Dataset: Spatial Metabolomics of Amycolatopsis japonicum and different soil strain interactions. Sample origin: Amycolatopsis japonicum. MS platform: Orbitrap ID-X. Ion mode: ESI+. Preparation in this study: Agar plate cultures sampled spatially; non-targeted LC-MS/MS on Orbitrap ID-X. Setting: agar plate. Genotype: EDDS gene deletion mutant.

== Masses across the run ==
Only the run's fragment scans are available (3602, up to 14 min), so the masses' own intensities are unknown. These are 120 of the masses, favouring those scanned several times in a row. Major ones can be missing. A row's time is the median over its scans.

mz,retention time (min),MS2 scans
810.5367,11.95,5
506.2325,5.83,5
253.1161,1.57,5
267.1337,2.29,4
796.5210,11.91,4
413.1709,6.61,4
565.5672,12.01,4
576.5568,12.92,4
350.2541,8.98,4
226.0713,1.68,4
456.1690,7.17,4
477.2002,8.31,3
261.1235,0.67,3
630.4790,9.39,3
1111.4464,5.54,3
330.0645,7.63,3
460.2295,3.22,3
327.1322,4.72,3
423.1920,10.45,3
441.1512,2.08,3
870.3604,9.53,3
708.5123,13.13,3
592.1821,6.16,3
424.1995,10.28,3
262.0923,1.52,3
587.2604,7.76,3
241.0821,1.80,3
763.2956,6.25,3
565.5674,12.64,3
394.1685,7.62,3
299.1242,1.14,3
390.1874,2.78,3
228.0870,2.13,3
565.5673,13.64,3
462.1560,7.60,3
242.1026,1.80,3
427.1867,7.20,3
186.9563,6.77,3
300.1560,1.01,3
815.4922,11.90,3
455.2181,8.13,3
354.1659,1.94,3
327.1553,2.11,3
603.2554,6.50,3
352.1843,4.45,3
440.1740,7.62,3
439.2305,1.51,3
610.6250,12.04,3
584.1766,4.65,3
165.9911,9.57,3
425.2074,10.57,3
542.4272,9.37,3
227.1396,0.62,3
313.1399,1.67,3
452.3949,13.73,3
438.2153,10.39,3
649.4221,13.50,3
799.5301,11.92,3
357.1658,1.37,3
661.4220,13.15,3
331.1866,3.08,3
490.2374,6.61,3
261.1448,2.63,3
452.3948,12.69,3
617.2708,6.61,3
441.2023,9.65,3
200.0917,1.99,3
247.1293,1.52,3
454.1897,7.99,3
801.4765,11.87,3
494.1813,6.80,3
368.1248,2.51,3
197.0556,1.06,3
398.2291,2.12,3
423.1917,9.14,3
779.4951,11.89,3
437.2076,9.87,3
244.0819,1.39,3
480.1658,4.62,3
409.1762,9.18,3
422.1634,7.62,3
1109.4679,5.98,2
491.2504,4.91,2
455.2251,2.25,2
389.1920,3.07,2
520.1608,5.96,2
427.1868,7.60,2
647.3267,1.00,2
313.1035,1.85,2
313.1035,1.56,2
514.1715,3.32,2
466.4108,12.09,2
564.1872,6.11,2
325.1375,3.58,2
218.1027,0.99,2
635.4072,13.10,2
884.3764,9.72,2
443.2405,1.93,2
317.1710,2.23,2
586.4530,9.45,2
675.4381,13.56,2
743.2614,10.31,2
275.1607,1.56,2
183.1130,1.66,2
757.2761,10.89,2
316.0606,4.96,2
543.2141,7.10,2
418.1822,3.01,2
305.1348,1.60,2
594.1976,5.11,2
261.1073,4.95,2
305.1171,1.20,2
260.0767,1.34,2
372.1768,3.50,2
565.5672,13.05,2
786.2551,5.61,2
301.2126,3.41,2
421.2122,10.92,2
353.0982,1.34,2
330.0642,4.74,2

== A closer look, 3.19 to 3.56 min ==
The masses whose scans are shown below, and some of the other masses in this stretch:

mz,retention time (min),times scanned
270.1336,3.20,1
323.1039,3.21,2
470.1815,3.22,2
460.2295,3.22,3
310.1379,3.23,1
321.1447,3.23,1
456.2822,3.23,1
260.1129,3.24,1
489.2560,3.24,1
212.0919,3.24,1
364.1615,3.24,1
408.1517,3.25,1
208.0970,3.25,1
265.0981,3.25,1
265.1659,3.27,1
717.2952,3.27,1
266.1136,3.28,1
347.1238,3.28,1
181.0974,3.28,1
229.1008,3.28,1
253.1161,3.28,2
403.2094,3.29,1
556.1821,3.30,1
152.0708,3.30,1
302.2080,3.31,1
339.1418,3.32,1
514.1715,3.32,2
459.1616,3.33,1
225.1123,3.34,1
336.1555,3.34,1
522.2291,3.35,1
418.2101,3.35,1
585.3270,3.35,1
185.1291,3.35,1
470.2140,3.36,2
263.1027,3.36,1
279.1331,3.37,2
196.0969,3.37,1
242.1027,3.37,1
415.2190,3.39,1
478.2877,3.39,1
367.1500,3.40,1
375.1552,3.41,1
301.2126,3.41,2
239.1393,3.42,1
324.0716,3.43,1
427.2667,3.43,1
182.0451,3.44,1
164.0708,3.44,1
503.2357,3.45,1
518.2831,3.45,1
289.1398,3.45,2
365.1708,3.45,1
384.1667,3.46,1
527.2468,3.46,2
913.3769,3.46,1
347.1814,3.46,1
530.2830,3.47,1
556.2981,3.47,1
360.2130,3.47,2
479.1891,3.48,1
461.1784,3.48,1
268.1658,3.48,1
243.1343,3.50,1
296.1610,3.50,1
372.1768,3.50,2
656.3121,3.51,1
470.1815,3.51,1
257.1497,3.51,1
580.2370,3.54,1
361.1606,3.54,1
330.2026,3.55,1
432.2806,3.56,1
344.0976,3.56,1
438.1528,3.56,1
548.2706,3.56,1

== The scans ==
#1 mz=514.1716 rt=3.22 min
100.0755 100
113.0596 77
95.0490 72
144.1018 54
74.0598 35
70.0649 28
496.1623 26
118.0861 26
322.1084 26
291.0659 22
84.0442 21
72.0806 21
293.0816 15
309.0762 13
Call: C26H28NO10+; most likely C26H27NO10 as [M+H]+. No structure assigned. Confidence 0.97.
Annotated peaks:
  309.0762 C18H13O5+
  293.0816 C18H13O4+
  291.0659 C18H11O4+
  144.1018 C7H14NO2+
  118.0861 C5H12NO2+
  113.0596 C6H9O2+
  100.0755 C5H10NO+
  95.0490 C6H7O+
  84.0442 C4H6NO+
  74.0598 C3H8NO+
  72.0806 C4H10N+
  70.0649 C4H8N+

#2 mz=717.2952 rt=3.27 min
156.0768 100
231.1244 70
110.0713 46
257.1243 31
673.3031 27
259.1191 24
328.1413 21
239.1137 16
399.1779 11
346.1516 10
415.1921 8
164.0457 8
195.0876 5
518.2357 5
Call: Losses from the precursor: CO2 to 673.3031. Fragments with one fitting formula: 156.0768 C6H10N3O2+, 110.0713 C5H8N3+. Commonly read as 110.0713 (histidine immonium), though other structures fit.

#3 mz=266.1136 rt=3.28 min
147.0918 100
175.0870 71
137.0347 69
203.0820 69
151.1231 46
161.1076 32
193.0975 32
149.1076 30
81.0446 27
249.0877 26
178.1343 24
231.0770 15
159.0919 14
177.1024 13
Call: C12H16N3O4+; most likely C12H15N3O4 as [M+H]+. No structure assigned. Confidence 0.82.
Annotated peaks:
  249.0877 C12H13N2O4+ loss of NH3
  231.0770 C12H11N2O3+ loss of H2O + NH3
  203.0820 C11H11N2O2+ loss of CH5NO2
  193.0975 C10H13N2O2+ loss of C2H3NO2
  178.1343 C10H16N3+ loss of C2O4
  177.1024 C10H13N2O+ loss of C2H3NO3
  175.0870 C10H11N2O+ loss of C2H5NO3
  161.1076 C10H13N2+
  159.0919 C10H11N2+
  151.1231 C9H15N2+
  149.1076 C9H13N2+
  147.0918 C9H11N2+
  137.0347 C6H5N2O2+
  81.0446 C4H5N2+

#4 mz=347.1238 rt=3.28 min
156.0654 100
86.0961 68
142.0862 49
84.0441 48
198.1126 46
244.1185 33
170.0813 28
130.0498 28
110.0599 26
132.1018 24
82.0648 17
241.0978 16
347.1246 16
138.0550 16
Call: C17H19N2O6+; most likely C17H18N2O6 as [M+H]+. No structure assigned. Confidence 0.81.
Annotated peaks:
  347.1246 C17H19N2O6+ precursor
  241.0978 C14H13N2O2+
  170.0813 C8H12NO3+
  156.0654 C7H10NO3+
  142.0862 C7H12NO2+
  138.0550 C7H8NO2+
  130.0498 C5H8NO3+
  110.0599 C6H8NO+
  86.0961 C5H12N+
  84.0441 C4H6NO+
  82.0648 C5H8N+

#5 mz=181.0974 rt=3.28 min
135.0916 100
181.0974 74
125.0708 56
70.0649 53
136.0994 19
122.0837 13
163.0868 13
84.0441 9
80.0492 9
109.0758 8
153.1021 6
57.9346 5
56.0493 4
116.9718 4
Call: The ion is C9H13N2O2+. May be an in-source fragment. Confidence 0.98.
Annotated peaks:
  181.0974 C9H13N2O2+ precursor
  163.0868 C9H11N2O+ loss of H2O
  153.1021 C8H13N2O+ loss of CO
  136.0994 C8H12N2+•
  135.0916 C8H11N2+ loss of CH2O2
  125.0708 C6H9N2O+ loss of C3H4O
  122.0837 C7H10N2+•
  109.0758 C6H9N2+ loss of C3H4O2
  84.0441 C4H6NO+ loss of C5H7NO
  80.0492 C5H6N+
  70.0649 C4H8N+
  56.0493 C3H6N+

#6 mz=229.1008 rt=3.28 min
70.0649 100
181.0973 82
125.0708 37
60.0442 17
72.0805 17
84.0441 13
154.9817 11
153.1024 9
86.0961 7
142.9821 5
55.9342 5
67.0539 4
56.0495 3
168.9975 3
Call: The ion is C10H17N2O2S+. Confidence 1.00.
Annotated peaks:
  181.0973 C9H13N2O2+ loss of CH4S
  153.1024 C8H13N2O+ loss of C2H4OS
  125.0708 C6H9N2O+
  86.0961 C5H12N+
  84.0441 C4H6NO+
  72.0805 C4H10N+
  70.0649 C4H8N+
  60.0442 C2H6NO+

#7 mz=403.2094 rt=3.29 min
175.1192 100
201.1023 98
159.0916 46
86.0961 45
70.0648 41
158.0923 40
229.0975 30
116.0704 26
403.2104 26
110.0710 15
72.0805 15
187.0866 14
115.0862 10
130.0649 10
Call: C19H27N6O4+; most likely C19H26N6O4 as [M+H]+. No structure assigned. Confidence 0.99. Class: Carboxylic acids and derivatives.
Annotated peaks:
  403.2104 C19H27N6O4+ precursor
  229.0975 C13H13N2O2+
  201.1023 C12H13N2O+
  187.0866 C11H11N2O+
  175.1192 C6H15N4O2+
  159.0916 C10H11N2+
  158.0923 C6H12N3O2+
  130.0649 C9H8N+
  116.0704 C5H10NO2+
  115.0862 C5H11N2O+
  110.0710 C5H8N3+
  86.0961 C5H12N+
  72.0805 C4H10N+
  70.0648 C4H8N+

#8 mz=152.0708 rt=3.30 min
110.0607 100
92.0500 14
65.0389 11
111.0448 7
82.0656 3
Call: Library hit: Acetaminophen; C8H9NO2; [M+H]+; CC(=O)Nc1ccc(O)cc1. Ambiguous: 3-Acetamidophenol (CC(=O)Nc1cccc(O)c1) fits too.
Annotated peaks:
  111.0448 C6H7O2+ loss of C2H3N
  110.0607 C6H8NO+ loss of C2H2O
  92.0500 C6H6N+ loss of C2H4O2
  82.0656 C5H8N+ loss of C3H2O2
  65.0389 C5H5+ loss of C3H5NO2

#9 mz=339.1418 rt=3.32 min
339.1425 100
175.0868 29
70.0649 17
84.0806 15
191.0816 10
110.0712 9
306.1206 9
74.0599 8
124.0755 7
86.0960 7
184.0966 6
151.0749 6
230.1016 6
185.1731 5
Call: Fragments with one fitting formula: 124.0755 C7H10NO+, 110.0712 C5H8N3+, 86.0960 C5H12N+, 84.0806 C5H10N+, 74.0599 C3H8NO+, 70.0649 C4H8N+. Commonly read as 110.0712 (histidine immonium), 86.0960 (leucine or isoleucine immonium), 84.0806 (lysine or pipecolate immonium), though other structures fit. Candidate ion formulas, none certain: C13H19N6O5+, score 0.24.

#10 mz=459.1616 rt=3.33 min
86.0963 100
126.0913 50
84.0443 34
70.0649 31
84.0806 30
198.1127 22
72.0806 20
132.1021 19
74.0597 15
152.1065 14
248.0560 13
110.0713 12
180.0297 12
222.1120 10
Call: Candidate ion formulas, none certain: C19H27N2O11+, score 0.86. The first would be C19H26N2O11 as [M+H]+. Under C19H27N2O11+: assigned ions: 248.0560 C12H10NO5+, 222.1120 C12H16NO3+, 198.1127 C10H16NO3+, 180.0297 C8H6NO4+, 152.1065 C9H14NO+, 132.1021 C6H14NO2+, 126.0913 C7H12NO+, 86.0963 C5H12N+, 84.0806 C5H10N+, 84.0443 C4H6NO+, 74.0597 C3H8NO+, 72.0806 C4H10N+, 70.0649 C4H8N+.

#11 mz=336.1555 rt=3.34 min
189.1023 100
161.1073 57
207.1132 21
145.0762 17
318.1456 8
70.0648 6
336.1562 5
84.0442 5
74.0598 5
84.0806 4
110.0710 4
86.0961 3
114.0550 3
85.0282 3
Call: The ion is C16H22N3O5+. Confidence 0.99. Class: Carboxylic acids and derivatives.
Annotated peaks:
  336.1562 C16H22N3O5+ precursor
  318.1456 C16H20N3O4+ loss of H2O
  207.1132 C11H15N2O2+
  189.1023 C11H13N2O+
  161.1073 C10H13N2+
  145.0762 C9H9N2+
  84.0806 C5H10N+
  84.0442 C4H6NO+
  74.0598 C3H8NO+
  70.0648 C4H8N+

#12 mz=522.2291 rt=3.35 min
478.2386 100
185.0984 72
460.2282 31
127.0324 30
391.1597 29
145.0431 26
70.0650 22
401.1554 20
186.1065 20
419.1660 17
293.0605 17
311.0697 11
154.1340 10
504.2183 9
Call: Losses from the precursor: CO2 to 478.2386. Fragments with one fitting formula: 154.1340 C8H16N3+, 70.0650 C4H8N+. Commonly read as 70.0650 (proline immonium), though other structures fit.

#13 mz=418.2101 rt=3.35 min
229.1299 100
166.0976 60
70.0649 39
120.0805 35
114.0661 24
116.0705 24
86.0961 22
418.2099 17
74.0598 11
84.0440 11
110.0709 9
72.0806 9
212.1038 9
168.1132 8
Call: Fragments with one fitting formula: 168.1132 C8H14N3O+, 166.0976 C8H12N3O+, 120.0805 C8H10N+, 116.0705 C5H10NO2+, 114.0661 C4H8N3O+, 110.0709 C5H8N3+, 86.0961 C5H12N+, 84.0440 C4H6NO+, 74.0598 C3H8NO+, 72.0806 C4H10N+, 70.0649 C4H8N+. Commonly read as 120.0805 (phenylalanine immonium), 86.0961 (leucine or isoleucine immonium), 70.0649 (proline immonium), though other structures fit.

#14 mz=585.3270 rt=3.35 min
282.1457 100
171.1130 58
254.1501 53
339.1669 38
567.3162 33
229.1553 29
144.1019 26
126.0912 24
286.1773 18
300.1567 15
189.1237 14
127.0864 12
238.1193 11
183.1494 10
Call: Losses from the precursor: H2O to 567.3162. Fragments with one fitting formula: 171.1130 C8H15N2O2+, 144.1019 C7H14NO2+, 127.0864 C6H11N2O+, 126.0912 C7H12NO+.

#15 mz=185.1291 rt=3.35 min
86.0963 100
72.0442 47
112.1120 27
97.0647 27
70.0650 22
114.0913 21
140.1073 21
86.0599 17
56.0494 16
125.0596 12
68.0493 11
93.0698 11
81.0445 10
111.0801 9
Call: The ion is C9H17N2O2+. Confidence 0.98. Class: Carboxylic acids and derivatives.
Annotated peaks:
  140.1073 C8H14NO+ loss of CH3NO
  125.0596 C7H9O2+ loss of C2H8N2
  114.0913 C6H12NO+ loss of C3H5NO
  112.1120 C7H14N+ loss of C2H3NO2
  111.0801 C7H11O+ loss of C2H6N2O
  97.0647 C6H9O+ loss of C3H8N2O
  93.0698 C7H9+ loss of C2H8N2O2
  86.0963 C5H12N+ loss of C4H5NO2
  86.0599 C4H8NO+ loss of C5H9NO
  81.0445 C4H5N2+
  72.0442 C3H6NO+
  70.0650 C4H8N+
  68.0493 C4H6N+
  56.0494 C3H6N+
Structure candidates for C9H16N2O2 [M+H]+, most likely first:
  3-methyl-6-(2-methylpropyl)piperazine-2,5-dione, CC(C)CC1NC(=O)C(C)NC1=O (0.16)
  not listed (0.84)

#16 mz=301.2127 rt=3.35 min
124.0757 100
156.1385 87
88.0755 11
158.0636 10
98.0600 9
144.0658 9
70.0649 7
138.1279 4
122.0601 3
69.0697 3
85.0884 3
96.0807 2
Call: C15H29N2O4+; most likely C15H28N2O4 as [M+H]+. No structure assigned. Confidence 0.72. Class: Carboxylic acids and derivatives.
Annotated peaks:
  156.1385 C9H18NO+
  144.0658 C6H10NO3+
  124.0757 C7H10NO+
  98.0600 C5H8NO+
  88.0755 C4H10NO+
  70.0649 C4H8N+

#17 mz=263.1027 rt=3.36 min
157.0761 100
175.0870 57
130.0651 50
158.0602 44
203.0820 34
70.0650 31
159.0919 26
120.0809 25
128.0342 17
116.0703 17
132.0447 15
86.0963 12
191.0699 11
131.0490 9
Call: C13H15N2O4+; most likely C13H14N2O4 as [M+H]+. No structure assigned. Confidence 0.95. Class: Indoles and derivatives.
Annotated peaks:
  203.0820 C11H11N2O2+ loss of C2H4O2
  191.0699 C11H11O3+ loss of C2H4N2O
  175.0870 C10H11N2O+ loss of C3H4O3
  159.0919 C10H11N2+
  158.0602 C10H8NO+
  157.0761 C10H9N2+
  132.0447 C8H6NO+
  131.0490 C9H7O+
  130.0651 C9H8N+
  128.0342 C5H6NO3+
  120.0809 C8H10N+
  116.0703 C5H10NO2+
  70.0650 C4H8N+
Structure candidates for C13H14N2O4 [M+H]+, most likely first:
  CC(=O)N1C(C(=O)O)CC2(O)c3ccccc3NC12 (0.33)
  2-acetamido-3-(2-oxo-1,3-dihydroindol-3-yl)propanoic acid, CC(=O)NC(CC1C(=O)Nc2ccccc21)C(=O)O (0.03)
  CC(=O)N1c2ccccc2C2(O)CC(C(=O)O)NC12 (in silico) (0.03)
  not listed (0.61)

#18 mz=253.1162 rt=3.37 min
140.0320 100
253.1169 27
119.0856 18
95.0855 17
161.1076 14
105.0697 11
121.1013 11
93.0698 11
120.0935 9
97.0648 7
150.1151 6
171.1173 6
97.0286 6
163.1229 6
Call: The ion is C10H18N2NaO4+. This ion alone may not settle the call. Confidence 0.92.
Annotated peaks:
  253.1169 C10H18N2NaO4+ precursor
  161.1076 C10H13N2+
  140.0320 C4H7NNaO3+
  121.1013 C9H13+
  119.0856 C9H11+
  105.0697 C8H9+
  97.0648 C6H9O+
  97.0286 C5H5O2+
  95.0855 C7H11+
  93.0698 C7H9+

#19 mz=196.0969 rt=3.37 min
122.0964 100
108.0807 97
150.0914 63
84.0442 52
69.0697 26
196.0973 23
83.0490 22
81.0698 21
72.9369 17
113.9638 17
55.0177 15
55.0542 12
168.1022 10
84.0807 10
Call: The ion is C10H14NO3+. Confidence 0.98.
Annotated peaks:
  196.0973 C10H14NO3+ precursor
  168.1022 C9H14NO2+ loss of CO
  150.0914 C9H12NO+ loss of CH2O2
  122.0964 C8H12N+ loss of C2H2O3
  108.0807 C7H10N+ loss of C3H4O3
  84.0807 C5H10N+
  84.0442 C4H6NO+
  83.0490 C5H7O+
  81.0698 C6H9+
  69.0697 C5H9+
  55.0542 C4H7+
  55.0177 C3H3O+

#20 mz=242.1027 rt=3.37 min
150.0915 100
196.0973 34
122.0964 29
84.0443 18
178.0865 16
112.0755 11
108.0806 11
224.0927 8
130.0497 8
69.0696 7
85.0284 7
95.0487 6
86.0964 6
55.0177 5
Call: The ion is C11H16NO5+. Confidence 0.99.
Annotated peaks:
  196.0973 C10H14NO3+ loss of CH2O2
  178.0865 C10H12NO2+ loss of CH2O2 + H2O
  150.0915 C9H12NO+ loss of C2H4O4
  130.0497 C5H8NO3+
  122.0964 C8H12N+
  112.0755 C6H10NO+
  108.0806 C7H10N+
  95.0487 C6H7O+
  86.0964 C5H12N+
  85.0284 C4H5O2+
  84.0443 C4H6NO+
  69.0696 C5H9+
  55.0177 C3H3O+

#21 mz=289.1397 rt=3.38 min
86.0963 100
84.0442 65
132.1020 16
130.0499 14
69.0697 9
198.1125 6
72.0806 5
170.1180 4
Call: C12H21N2O6+; most likely C12H20N2O6 as [M+H]+. No structure assigned. Confidence 0.99. Class: Carboxylic acids and derivatives.
Annotated peaks:
  198.1125 C10H16NO3+ loss of C2H5NO3
  170.1180 C9H16NO2+
  132.1020 C6H14NO2+
  130.0499 C5H8NO3+
  86.0963 C5H12N+
  84.0442 C4H6NO+
  72.0806 C4H10N+
  69.0697 C5H9+

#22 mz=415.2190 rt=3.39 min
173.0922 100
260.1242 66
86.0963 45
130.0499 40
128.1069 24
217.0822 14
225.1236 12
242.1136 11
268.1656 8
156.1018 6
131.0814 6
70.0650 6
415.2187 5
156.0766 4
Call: The ion is C18H31N4O7+. Confidence 0.99.
Annotated peaks:
  415.2187 C18H31N4O7+ precursor
  268.1656 C13H22N3O3+
  260.1242 C10H18N3O5+
  242.1136 C10H16N3O4+
  225.1236 C11H17N2O3+
  217.0822 C8H13N2O5+
  173.0922 C7H13N2O3+
  156.1018 C8H14NO2+
  156.0766 C6H10N3O2+
  131.0814 C5H11N2O2+
  130.0499 C5H8NO3+
  128.1069 C7H14NO+
  86.0963 C5H12N+
  70.0650 C4H8N+

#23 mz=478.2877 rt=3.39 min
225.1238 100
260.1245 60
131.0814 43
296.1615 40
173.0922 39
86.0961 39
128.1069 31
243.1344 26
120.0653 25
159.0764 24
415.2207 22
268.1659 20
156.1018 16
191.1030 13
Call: Fragments with one fitting formula: 173.0922 C7H13N2O3+, 159.0764 C6H11N2O3+, 156.1018 C8H14NO2+, 131.0814 C5H11N2O2+, 128.1069 C7H14NO+, 120.0653 C4H10NO3+, 86.0961 C5H12N+. Commonly read as 86.0961 (leucine or isoleucine immonium), though other structures fit. Candidate ion formulas, none certain: C20H40N5O8+, score 0.14.

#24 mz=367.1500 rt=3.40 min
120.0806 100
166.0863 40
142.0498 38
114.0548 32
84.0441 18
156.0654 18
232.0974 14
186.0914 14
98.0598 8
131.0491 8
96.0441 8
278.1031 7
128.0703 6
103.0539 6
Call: C17H23N2O7+; most likely C17H22N2O7 as [M+H]+. No structure assigned. Confidence 0.96.
Annotated peaks:
  278.1031 C14H16NO5+ loss of C3H7NO2
  232.0974 C13H14NO3+
  186.0914 C12H12NO+
  166.0863 C9H12NO2+
  156.0654 C7H10NO3+
  142.0498 C6H8NO3+
  131.0491 C9H7O+
  128.0703 C6H10NO2+
  120.0806 C8H10N+
  114.0548 C5H8NO2+
  103.0539 C8H7+
  98.0598 C5H8NO+
  96.0441 C5H6NO+
  84.0441 C4H6NO+
Structure candidates for C17H22N2O7 [M+H]+, most likely first:
  COCC(=O)NC(CCC(=O)NC(Cc1ccccc1)C(=O)O)C(=O)O (in silico) (0.13)
  not listed (0.87)

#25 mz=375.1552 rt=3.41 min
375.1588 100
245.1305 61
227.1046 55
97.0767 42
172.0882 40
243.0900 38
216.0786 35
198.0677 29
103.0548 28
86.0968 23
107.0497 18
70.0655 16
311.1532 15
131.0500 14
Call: Fragments with one fitting formula: 107.0497 C7H7O+, 103.0548 C8H7+, 86.0968 C5H12N+, 70.0655 C4H8N+. Commonly read as 86.0968 (leucine or isoleucine immonium), 70.0655 (proline immonium), though other structures fit.

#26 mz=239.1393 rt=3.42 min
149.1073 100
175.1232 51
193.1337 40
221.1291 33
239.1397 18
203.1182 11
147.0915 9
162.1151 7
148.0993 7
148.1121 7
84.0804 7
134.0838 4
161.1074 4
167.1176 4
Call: C12H19N2O3+; most likely C12H18N2O3 as [M+H]+. No structure assigned. Confidence 0.93.
Annotated peaks:
  239.1397 C12H19N2O3+ precursor
  221.1291 C12H17N2O2+ loss of H2O
  203.1182 C12H15N2O+ loss of 2 H2O
  193.1337 C11H17N2O+ loss of CH2O2
  175.1232 C11H15N2+ loss of CH2O2 + H2O
  161.1074 C10H13N2+ loss of C2H6O3
  149.1073 C9H13N2+ loss of C3H6O3
  148.1121 C10H14N+ loss of C2H5NO3
  147.0915 C9H11N2+ loss of C3H8O3
  84.0804 C5H10N+

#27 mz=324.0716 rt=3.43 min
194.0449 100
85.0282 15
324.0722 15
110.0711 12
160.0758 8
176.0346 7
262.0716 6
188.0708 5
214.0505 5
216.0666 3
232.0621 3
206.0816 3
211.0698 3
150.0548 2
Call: C14H14NO8+; most likely C14H13NO8 as [M+H]+. No structure assigned. Confidence 0.87.
Annotated peaks:
  324.0722 C14H14NO8+ precursor
  262.0716 C13H12NO5+ loss of CH2O3
  214.0505 C12H8NO3+
  194.0449 C9H8NO4+
  188.0708 C11H10NO2+
  176.0346 C9H6NO3+
  160.0758 C10H10NO+
  85.0282 C4H5O2+
Structure candidates for C14H13NO8 [M+H]+, most likely first:
  O=C(O)CCC(C(=O)O)N1Cc2c(C(=O)O)cc(O)cc2C1=O (in silico) (0.21)
  not listed (0.79)

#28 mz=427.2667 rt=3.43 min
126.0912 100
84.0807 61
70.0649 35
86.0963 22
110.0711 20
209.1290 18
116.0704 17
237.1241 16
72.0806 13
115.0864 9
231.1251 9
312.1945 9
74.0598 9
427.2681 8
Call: Fragments with one fitting formula: 126.0912 C7H12NO+, 116.0704 C5H10NO2+, 115.0864 C5H11N2O+, 110.0711 C5H8N3+, 86.0963 C5H12N+, 84.0807 C5H10N+, 74.0598 C3H8NO+, 72.0806 C4H10N+, 70.0649 C4H8N+. Commonly read as 110.0711 (histidine immonium), 86.0963 (leucine or isoleucine immonium), 84.0807 (lysine or pipecolate immonium), though other structures fit. Candidate ion formulas, none certain: C19H35N6O5+, score 0.26.

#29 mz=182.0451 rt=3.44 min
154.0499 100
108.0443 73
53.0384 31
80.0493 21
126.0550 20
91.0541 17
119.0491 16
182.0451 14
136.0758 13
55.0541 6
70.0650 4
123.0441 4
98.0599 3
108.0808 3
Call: The ion is C8H8NO4+. Confidence 1.00. Class: Pyridines and derivatives.
Annotated peaks:
  182.0451 C8H8NO4+ precursor
  154.0499 C7H8NO3+ loss of CO
  126.0550 C6H8NO2+ loss of C2O2
  108.0443 C6H6NO+ loss of C2H2O3
  91.0541 C7H7+ loss of CHNO4
  80.0493 C5H6N+
  53.0384 C4H5+

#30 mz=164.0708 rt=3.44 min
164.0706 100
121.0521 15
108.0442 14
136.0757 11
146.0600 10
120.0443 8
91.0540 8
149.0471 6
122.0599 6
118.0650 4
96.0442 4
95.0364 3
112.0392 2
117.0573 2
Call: The ion is C9H10NO2+. Confidence 1.00.
Annotated peaks:
  164.0706 C9H10NO2+ precursor
  149.0471 C8H7NO2+•
  146.0600 C9H8NO+ loss of H2O
  136.0757 C8H10NO+ loss of CO
  122.0599 C7H8NO+ loss of C2H2O
  121.0521 C7H7NO+•
  120.0443 C7H6NO+ loss of C2H4O
  118.0650 C8H8N+ loss of CH2O2
  117.0573 C8H7N+•
  112.0392 C5H6NO2+ loss of C4H4
  108.0442 C6H6NO+ loss of C3H4O
  96.0442 C5H6NO+ loss of C4H4O
  95.0364 C5H5NO+•
  91.0540 C7H7+ loss of C2H3NO2

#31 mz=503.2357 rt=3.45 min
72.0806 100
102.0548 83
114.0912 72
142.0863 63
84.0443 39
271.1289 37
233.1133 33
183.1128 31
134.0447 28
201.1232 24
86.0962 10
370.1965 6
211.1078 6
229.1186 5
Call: Ion formula probably C21H35N4O10+. Confidence 0.58.
Annotated peaks:
  370.1965 C17H28N3O6+
  271.1289 C12H19N2O5+
  233.1133 C9H17N2O5+
  229.1186 C10H17N2O4+
  211.1078 C10H15N2O3+
  201.1232 C9H17N2O3+
  183.1128 C9H15N2O2+
  142.0863 C7H12NO2+
  134.0447 C4H8NO4+
  114.0912 C6H12NO+
  102.0548 C4H8NO2+
  86.0962 C5H12N+
  84.0443 C4H6NO+
  72.0806 C4H10N+
Structure candidates for C21H34N4O10 [M+H]+, most likely first:
  CCC(C)C(NC=O)C(=O)NC(CCC(=O)O)C(=O)NC(C(=O)NC(CC(=O)O)C(=O)O)C(C)C (in silico) (0.11)
  not listed (0.89)

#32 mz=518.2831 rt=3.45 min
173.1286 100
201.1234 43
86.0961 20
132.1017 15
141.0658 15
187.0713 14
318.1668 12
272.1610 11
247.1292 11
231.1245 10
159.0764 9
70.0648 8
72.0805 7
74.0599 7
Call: C22H40N5O9+; most likely C22H39N5O9 as [M+H]+. No structure assigned. Confidence 0.97. Class: Carboxylic acids and derivatives.
Annotated peaks:
  318.1668 C13H24N3O6+
  272.1610 C12H22N3O4+
  247.1292 C10H19N2O5+
  231.1245 C12H15N4O+
  201.1234 C9H17N2O3+
  187.0713 C7H11N2O4+
  173.1286 C8H17N2O2+
  159.0764 C6H11N2O3+
  141.0658 C6H9N2O2+
  132.1017 C6H14NO2+
  86.0961 C5H12N+
  74.0599 C3H8NO+
  72.0805 C4H10N+
  70.0648 C4H8N+

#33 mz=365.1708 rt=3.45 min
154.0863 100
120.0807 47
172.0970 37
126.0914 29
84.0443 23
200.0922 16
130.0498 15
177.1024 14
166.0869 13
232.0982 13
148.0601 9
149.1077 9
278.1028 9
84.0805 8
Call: C18H25N2O6+; most likely C18H24N2O6 as [M+H]+. No structure assigned. Confidence 0.95.
Annotated peaks:
  278.1028 C14H16NO5+ loss of C4H9NO
  200.0922 C9H14NO4+
  177.1024 C10H13N2O+
  172.0970 C8H14NO3+
  166.0869 C9H12NO2+
  154.0863 C8H12NO2+
  149.1077 C9H13N2+
  148.0601 C5H10NO4+
  130.0498 C5H8NO3+
  126.0914 C7H12NO+
  120.0807 C8H10N+
  84.0805 C5H10N+
  84.0443 C4H6NO+
Structure candidates for C18H24N2O6 [M+H]+, most likely first:
  CC(C)C(=O)NC(CCC(=O)NC(Cc1ccccc1)C(=O)O)C(=O)O (in silico) (0.16)
  CCCC(=O)NC(CCC(=O)NC(Cc1ccccc1)C(=O)O)C(=O)O (in silico) (0.06)
  not listed (0.78)

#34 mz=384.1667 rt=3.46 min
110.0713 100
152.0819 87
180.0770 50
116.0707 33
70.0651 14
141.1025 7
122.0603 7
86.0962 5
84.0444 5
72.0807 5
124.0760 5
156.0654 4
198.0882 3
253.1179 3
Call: C19H22N5O4+; most likely C19H21N5O4 as [M+H]+. No structure assigned. Confidence 0.97. Class: Carboxylic acids and derivatives.
Annotated peaks:
  180.0770 C8H10N3O2+
  156.0654 C7H10NO3+
  152.0819 C7H10N3O+
  141.1025 C7H13N2O+
  124.0760 C7H10NO+
  122.0603 C7H8NO+
  116.0707 C5H10NO2+
  110.0713 C5H8N3+
  86.0962 C5H12N+
  84.0444 C4H6NO+
  72.0807 C4H10N+
  70.0651 C4H8N+
Structure candidates for C19H21N5O4 [M+H]+, most likely first:
  CC(=O)NC(Cc1cnc[nH]1)C(=O)NC(Cc1c[nH]c2ccccc12)C(=O)O (in silico) (0.21)
  not listed (0.79)

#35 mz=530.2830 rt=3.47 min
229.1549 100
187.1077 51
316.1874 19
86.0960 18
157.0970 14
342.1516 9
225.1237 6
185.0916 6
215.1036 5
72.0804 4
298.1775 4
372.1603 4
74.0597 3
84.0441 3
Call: C23H40N5O9+; most likely C23H39N5O9 as [M+H]+. No structure assigned. Confidence 0.99. Class: Polypeptides.
Annotated peaks:
  342.1516 C11H24N3O9+
  316.1874 C14H26N3O5+
  229.1549 C11H21N2O3+
  225.1237 C11H17N2O3+
  215.1036 C9H15N2O4+
  187.1077 C8H15N2O3+
  185.0916 C8H13N2O3+
  157.0970 C7H13N2O2+
  86.0960 C5H12N+
  72.0804 C4H10N+

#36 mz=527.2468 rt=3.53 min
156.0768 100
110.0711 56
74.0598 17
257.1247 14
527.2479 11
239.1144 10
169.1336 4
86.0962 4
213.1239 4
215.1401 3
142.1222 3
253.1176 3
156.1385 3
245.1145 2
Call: Fragments with one fitting formula: 156.0768 C6H10N3O2+, 110.0711 C5H8N3+, 74.0598 C3H8NO+. Commonly read as 110.0711 (histidine immonium), though other structures fit.

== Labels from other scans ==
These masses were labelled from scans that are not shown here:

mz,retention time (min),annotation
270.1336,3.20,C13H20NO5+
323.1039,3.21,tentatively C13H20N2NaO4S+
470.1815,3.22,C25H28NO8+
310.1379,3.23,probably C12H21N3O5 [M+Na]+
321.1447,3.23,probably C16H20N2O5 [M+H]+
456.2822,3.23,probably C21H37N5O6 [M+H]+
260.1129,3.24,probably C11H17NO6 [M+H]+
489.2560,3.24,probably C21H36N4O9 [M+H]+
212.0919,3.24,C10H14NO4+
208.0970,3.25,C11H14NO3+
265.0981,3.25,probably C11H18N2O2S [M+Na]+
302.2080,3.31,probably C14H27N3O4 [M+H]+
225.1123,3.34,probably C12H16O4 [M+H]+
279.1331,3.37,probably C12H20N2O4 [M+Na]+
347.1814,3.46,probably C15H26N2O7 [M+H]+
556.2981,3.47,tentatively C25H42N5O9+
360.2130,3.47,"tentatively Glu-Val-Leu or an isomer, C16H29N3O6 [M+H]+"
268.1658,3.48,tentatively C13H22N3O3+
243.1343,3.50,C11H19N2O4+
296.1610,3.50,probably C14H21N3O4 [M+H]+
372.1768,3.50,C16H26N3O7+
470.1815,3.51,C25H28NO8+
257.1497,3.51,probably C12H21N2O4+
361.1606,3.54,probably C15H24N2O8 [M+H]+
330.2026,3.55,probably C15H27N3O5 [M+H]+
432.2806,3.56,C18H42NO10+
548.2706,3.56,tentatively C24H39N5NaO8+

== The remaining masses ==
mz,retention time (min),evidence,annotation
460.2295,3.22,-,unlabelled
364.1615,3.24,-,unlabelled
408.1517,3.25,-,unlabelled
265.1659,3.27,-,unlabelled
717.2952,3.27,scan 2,unlabelled
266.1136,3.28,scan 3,probably C12H15N3O4 [M+H]+
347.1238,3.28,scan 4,probably C17H18N2O6 [M+H]+
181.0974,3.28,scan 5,C9H13N2O2+
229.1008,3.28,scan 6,C10H17N2O2S+
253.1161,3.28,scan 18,probably C10H18N2NaO4+
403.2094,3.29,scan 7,probably C19H26N6O4 [M+H]+
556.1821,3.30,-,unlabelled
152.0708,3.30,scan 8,"putatively Acetaminophen or an isomer, C8H9NO2 [M+H]+"
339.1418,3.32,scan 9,unlabelled
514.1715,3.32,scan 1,probably C26H27NO10 [M+H]+
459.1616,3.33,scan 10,unlabelled
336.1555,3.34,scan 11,C16H22N3O5+
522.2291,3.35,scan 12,unlabelled
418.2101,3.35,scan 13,unlabelled
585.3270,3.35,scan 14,unlabelled
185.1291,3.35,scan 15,C9H17N2O2+
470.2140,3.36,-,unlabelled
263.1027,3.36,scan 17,probably C13H14N2O4 [M+H]+
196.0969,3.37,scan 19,C10H14NO3+
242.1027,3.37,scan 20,C11H16NO5+
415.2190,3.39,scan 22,C18H31N4O7+
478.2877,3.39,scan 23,unlabelled
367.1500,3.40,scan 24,probably C17H22N2O7 [M+H]+
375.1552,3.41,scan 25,unlabelled
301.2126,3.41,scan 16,probably C15H28N2O4 [M+H]+
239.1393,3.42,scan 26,probably C12H18N2O3 [M+H]+
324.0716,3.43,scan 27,probably C14H13NO8 [M+H]+
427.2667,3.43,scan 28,unlabelled
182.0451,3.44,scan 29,C8H8NO4+
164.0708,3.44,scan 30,C9H10NO2+
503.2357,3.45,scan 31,tentatively C21H35N4O10+
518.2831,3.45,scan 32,probably C22H39N5O9 [M+H]+
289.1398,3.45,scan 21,probably C12H20N2O6 [M+H]+
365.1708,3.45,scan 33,probably C18H24N2O6 [M+H]+
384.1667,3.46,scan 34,probably C19H21N5O4 [M+H]+
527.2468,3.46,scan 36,unlabelled
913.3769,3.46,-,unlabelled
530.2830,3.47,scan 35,probably C23H39N5O9 [M+H]+
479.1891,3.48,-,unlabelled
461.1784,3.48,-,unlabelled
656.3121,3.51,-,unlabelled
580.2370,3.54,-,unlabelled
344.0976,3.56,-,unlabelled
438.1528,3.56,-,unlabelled